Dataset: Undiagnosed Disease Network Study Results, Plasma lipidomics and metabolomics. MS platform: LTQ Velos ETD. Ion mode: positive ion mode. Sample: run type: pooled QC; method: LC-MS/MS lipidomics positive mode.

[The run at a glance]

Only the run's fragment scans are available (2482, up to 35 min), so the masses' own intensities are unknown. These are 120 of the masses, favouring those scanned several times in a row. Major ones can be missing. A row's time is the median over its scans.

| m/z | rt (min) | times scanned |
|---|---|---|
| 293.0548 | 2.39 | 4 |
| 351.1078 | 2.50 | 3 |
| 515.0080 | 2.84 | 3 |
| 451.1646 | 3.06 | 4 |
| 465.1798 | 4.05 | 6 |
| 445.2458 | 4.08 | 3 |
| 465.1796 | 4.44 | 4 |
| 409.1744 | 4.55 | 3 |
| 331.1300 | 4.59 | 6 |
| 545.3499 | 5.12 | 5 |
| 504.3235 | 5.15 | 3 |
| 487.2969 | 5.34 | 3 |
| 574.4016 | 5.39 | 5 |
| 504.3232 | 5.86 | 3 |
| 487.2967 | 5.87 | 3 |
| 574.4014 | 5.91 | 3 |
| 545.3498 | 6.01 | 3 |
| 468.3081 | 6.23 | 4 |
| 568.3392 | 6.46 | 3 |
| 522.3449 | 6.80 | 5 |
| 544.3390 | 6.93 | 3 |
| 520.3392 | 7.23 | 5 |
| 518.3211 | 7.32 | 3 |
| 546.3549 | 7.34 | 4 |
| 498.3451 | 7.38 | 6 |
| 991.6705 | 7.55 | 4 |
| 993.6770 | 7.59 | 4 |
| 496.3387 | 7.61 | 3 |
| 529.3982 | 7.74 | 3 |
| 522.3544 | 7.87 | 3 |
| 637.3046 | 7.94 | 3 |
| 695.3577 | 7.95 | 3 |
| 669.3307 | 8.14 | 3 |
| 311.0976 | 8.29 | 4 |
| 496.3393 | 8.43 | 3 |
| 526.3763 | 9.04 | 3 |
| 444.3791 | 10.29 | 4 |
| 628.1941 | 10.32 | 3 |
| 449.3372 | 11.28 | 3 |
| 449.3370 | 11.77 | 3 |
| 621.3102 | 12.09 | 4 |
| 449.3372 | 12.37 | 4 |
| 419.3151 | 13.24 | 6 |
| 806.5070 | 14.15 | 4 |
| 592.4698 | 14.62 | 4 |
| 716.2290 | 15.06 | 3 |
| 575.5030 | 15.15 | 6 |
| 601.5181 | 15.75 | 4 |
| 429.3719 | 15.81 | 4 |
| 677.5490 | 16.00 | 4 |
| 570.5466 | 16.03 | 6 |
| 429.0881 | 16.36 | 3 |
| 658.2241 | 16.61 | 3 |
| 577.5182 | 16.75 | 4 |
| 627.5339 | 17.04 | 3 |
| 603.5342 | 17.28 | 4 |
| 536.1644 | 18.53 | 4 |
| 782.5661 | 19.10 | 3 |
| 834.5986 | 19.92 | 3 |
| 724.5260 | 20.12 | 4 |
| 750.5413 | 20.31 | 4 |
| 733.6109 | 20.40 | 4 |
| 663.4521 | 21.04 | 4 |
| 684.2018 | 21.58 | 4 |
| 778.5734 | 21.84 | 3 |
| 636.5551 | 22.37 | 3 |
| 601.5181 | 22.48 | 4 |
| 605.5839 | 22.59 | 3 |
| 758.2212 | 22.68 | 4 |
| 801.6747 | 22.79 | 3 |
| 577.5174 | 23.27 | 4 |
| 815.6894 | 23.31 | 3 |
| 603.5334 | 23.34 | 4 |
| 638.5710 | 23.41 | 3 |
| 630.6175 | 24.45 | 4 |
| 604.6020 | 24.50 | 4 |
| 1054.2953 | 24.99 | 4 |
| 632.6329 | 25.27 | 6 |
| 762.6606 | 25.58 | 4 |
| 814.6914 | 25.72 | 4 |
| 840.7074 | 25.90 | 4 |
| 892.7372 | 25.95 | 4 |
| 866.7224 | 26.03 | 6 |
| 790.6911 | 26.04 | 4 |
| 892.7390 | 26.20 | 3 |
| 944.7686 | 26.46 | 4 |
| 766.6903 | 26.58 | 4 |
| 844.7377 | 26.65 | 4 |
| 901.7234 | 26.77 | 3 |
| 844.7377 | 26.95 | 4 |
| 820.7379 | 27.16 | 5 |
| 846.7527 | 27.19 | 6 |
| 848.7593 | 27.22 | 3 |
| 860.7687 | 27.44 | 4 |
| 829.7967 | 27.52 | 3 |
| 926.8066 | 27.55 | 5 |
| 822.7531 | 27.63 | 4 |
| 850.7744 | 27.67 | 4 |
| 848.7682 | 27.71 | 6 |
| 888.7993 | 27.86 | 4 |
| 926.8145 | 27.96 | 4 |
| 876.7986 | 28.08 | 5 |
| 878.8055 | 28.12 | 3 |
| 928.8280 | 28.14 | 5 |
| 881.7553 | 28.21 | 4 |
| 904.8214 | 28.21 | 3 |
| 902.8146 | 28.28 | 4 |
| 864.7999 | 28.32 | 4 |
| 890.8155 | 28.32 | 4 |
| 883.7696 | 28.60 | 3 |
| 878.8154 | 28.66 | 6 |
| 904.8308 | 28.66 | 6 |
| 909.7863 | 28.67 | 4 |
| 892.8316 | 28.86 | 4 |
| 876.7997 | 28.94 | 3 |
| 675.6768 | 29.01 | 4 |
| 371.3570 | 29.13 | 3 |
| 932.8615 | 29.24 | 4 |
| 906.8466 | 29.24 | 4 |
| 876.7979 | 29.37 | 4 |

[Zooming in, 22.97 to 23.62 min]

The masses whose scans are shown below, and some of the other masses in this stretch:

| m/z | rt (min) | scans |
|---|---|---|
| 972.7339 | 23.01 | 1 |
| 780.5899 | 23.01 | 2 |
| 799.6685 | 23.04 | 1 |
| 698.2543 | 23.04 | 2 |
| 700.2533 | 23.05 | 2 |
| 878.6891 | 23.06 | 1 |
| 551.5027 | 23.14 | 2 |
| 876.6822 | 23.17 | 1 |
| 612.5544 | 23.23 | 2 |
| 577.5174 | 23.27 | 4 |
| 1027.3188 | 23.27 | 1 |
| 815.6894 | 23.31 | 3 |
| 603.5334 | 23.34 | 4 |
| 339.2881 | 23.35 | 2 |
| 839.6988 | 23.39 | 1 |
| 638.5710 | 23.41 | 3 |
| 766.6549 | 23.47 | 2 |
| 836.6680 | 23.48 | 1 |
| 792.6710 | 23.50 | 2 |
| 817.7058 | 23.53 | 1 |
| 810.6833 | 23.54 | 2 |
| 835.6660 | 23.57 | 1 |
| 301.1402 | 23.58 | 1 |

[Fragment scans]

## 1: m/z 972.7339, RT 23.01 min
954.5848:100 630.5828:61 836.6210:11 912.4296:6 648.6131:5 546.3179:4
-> Best ion formula, uncertain: C54H102NO13+. This scan alone may not settle the call.

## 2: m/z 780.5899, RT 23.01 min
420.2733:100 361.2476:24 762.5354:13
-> Best ion formula, uncertain: C45H83NO7P+. This scan alone may not settle the call.

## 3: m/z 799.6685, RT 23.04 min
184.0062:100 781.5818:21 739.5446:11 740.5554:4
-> Likely the lipid SM 41:2;O2 (C46H91N2O6P, [M+H]+). This scan alone may not settle the call.

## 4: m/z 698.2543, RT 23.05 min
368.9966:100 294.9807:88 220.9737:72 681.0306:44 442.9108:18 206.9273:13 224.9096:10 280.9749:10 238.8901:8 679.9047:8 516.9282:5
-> Likely siloxane background ion. This scan alone may not settle the call.

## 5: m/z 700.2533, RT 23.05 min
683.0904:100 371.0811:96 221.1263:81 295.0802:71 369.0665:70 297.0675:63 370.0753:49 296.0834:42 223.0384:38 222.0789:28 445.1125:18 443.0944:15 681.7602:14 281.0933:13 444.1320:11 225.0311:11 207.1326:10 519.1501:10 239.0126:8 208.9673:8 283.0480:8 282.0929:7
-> Likely siloxane background ion. This scan alone may not settle the call.

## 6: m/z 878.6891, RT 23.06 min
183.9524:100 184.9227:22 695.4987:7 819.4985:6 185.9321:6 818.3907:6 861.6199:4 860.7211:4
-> Best ion formula, uncertain: C52H95NO7P+. The selected precursor is its M+2 isotope peak.

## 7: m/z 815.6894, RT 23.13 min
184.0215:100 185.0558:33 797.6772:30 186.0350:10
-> Best ion formula, uncertain: C47H94N2O6P+. The selected precursor is its M+2 isotope peak.

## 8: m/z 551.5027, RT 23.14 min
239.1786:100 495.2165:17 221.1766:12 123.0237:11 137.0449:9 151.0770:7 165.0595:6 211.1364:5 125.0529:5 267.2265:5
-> Composition C35H67O4+; not identified further. Class: Glycerolipids. This scan alone may not settle the call.
Fragment ions: 239.1786 = C18H23+

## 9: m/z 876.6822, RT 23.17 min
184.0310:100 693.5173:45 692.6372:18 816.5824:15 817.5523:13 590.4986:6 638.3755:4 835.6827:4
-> Tentatively the lipid PC O-44:6 (C52H94NO7P, [M+H]+). This scan alone may not settle the call.

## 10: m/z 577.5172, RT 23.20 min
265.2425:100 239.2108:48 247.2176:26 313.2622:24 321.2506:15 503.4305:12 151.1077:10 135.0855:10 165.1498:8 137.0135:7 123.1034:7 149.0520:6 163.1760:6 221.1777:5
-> Composition C37H69O4+; not identified further. This scan alone may not settle the call. Much of the strong signal is not assigned to this ion.

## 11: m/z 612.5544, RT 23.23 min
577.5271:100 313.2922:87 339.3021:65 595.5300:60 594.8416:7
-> Best ion formula, uncertain: C37H74NO5+. Much of the strong signal is not assigned to this ion.

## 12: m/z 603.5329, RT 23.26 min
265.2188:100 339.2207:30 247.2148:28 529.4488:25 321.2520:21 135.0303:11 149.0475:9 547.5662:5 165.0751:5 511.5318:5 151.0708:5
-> Composition C39H71O4+; not identified further. This scan alone may not settle the call.

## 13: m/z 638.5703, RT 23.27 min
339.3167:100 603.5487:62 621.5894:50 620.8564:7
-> Best ion formula, uncertain: C39H76NO5+. This scan alone may not settle the call. Much of the strong signal is not assigned to this ion.

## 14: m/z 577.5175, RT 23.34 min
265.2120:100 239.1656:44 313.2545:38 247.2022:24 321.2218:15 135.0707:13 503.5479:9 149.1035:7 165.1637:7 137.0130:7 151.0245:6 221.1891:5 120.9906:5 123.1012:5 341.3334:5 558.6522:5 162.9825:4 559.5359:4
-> Best ion formula, uncertain: C37H69O4+. This scan alone may not settle the call. Much of the strong signal is not assigned to this ion.

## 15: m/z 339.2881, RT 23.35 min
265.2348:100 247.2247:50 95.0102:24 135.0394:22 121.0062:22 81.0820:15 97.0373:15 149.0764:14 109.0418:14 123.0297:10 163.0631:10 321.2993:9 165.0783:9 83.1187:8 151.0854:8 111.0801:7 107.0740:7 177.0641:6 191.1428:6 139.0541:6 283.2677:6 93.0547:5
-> Composition C21H39O3+; not identified further. This scan alone may not settle the call. Much of the strong signal is not assigned to this ion.

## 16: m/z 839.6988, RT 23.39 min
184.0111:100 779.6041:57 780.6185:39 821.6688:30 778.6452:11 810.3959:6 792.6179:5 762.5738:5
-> Best ion formula, uncertain: C49H96N2O6P+. This scan alone may not settle the call.

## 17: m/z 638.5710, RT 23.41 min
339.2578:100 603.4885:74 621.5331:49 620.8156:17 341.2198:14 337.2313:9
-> Composition C39H76NO5+; not identified further. This scan alone may not settle the call.

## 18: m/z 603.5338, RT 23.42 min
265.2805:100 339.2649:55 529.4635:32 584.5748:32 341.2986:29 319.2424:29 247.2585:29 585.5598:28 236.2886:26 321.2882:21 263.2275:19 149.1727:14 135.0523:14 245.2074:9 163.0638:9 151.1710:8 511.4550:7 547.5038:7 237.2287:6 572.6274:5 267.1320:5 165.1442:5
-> Composition C39H71O4+; not identified further. This scan alone may not settle the call. Much of the strong signal is not assigned to this ion.

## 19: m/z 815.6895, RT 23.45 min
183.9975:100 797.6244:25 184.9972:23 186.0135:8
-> Best ion formula, uncertain: C47H94N2O6P+. The selected precursor is its M+2 isotope peak.

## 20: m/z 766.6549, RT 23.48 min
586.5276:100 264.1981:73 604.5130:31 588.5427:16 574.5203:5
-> Composition C46H88NO7+; not identified further. This scan alone may not settle the call.

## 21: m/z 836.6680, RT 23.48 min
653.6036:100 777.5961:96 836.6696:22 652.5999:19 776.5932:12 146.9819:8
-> Likely the lipid SM 42:2;O2 (C47H93N2O6P, [M+Na]+). The selected precursor is its M+1 isotope peak.

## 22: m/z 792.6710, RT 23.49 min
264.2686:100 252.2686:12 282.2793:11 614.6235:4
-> Likely the lipid HexCer 42:2;O2 (C48H91NO8, [M+H-H2O]+).
Fragment ions: 614.6235 = C42H80NO+; 282.2793 = C18H36NO+; 264.2686 = C18H34N+; 252.2686 = C17H34N+

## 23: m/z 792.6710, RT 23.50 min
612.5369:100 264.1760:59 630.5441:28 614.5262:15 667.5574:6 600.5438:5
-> Composition C48H90NO7+; not identified further. This scan alone may not settle the call.

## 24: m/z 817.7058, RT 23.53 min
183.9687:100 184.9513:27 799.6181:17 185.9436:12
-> Best ion formula, uncertain: C47H96N2O6P+. The selected precursor is its M+2 isotope peak.

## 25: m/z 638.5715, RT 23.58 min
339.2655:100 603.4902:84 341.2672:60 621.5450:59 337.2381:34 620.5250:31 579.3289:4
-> Composition C39H76NO5+; not identified further. This scan alone may not settle the call.

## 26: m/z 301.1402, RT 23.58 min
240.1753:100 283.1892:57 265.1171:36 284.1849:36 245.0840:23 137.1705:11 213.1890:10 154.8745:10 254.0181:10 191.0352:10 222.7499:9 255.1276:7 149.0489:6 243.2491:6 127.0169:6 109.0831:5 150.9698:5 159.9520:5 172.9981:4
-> Composition C16H22NaO4+; not identified further. This ion alone may not settle the call.

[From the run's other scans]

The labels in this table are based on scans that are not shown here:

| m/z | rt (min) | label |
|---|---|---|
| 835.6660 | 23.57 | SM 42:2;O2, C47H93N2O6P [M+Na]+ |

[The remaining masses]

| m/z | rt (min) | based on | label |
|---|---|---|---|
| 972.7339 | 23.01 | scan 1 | tentatively C54H102NO13+ |
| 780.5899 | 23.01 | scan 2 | tentatively C45H83NO7P+ |
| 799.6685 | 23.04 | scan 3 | likely SM 41:2;O2, C46H91N2O6P [M+H]+ |
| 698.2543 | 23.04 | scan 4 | probably a siloxane background ion |
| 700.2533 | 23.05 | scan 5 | probably a siloxane background ion |
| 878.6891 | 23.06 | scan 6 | perhaps an isotope peak of C52H95NO7P+ |
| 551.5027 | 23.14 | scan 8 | probably C35H67O4+ |
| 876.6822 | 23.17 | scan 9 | tentatively PC O-44:6, C52H94NO7P [M+H]+ |
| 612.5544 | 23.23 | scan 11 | tentatively C37H74NO5+ (the spectrum may be mixed) |
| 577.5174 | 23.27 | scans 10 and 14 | probably C37H69O4+ (the spectrum may be mixed) |
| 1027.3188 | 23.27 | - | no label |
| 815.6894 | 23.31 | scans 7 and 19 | perhaps an isotope peak of C47H94N2O6P+ |
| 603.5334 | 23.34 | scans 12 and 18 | probably C39H71O4+ |
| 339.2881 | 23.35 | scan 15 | probably C21H39O3+ (the spectrum may be mixed) |
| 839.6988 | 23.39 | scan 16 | tentatively C49H96N2O6P+ |
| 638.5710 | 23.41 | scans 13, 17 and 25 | tentatively C39H76NO5+ (the spectrum may be mixed) |
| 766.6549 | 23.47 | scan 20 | probably C46H88NO7+ |
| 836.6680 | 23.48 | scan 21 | perhaps an isotope peak of C47H93N2NaO6P+ |
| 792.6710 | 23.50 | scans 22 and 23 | likely HexCer 42:2;O2, C48H91NO8 [M+H-H2O]+ |
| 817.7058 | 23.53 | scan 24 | perhaps an isotope peak of C47H96N2O6P+ |
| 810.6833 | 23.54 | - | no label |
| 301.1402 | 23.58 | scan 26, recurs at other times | probably C16H22NaO4+ (perhaps background, or a peak's tail) |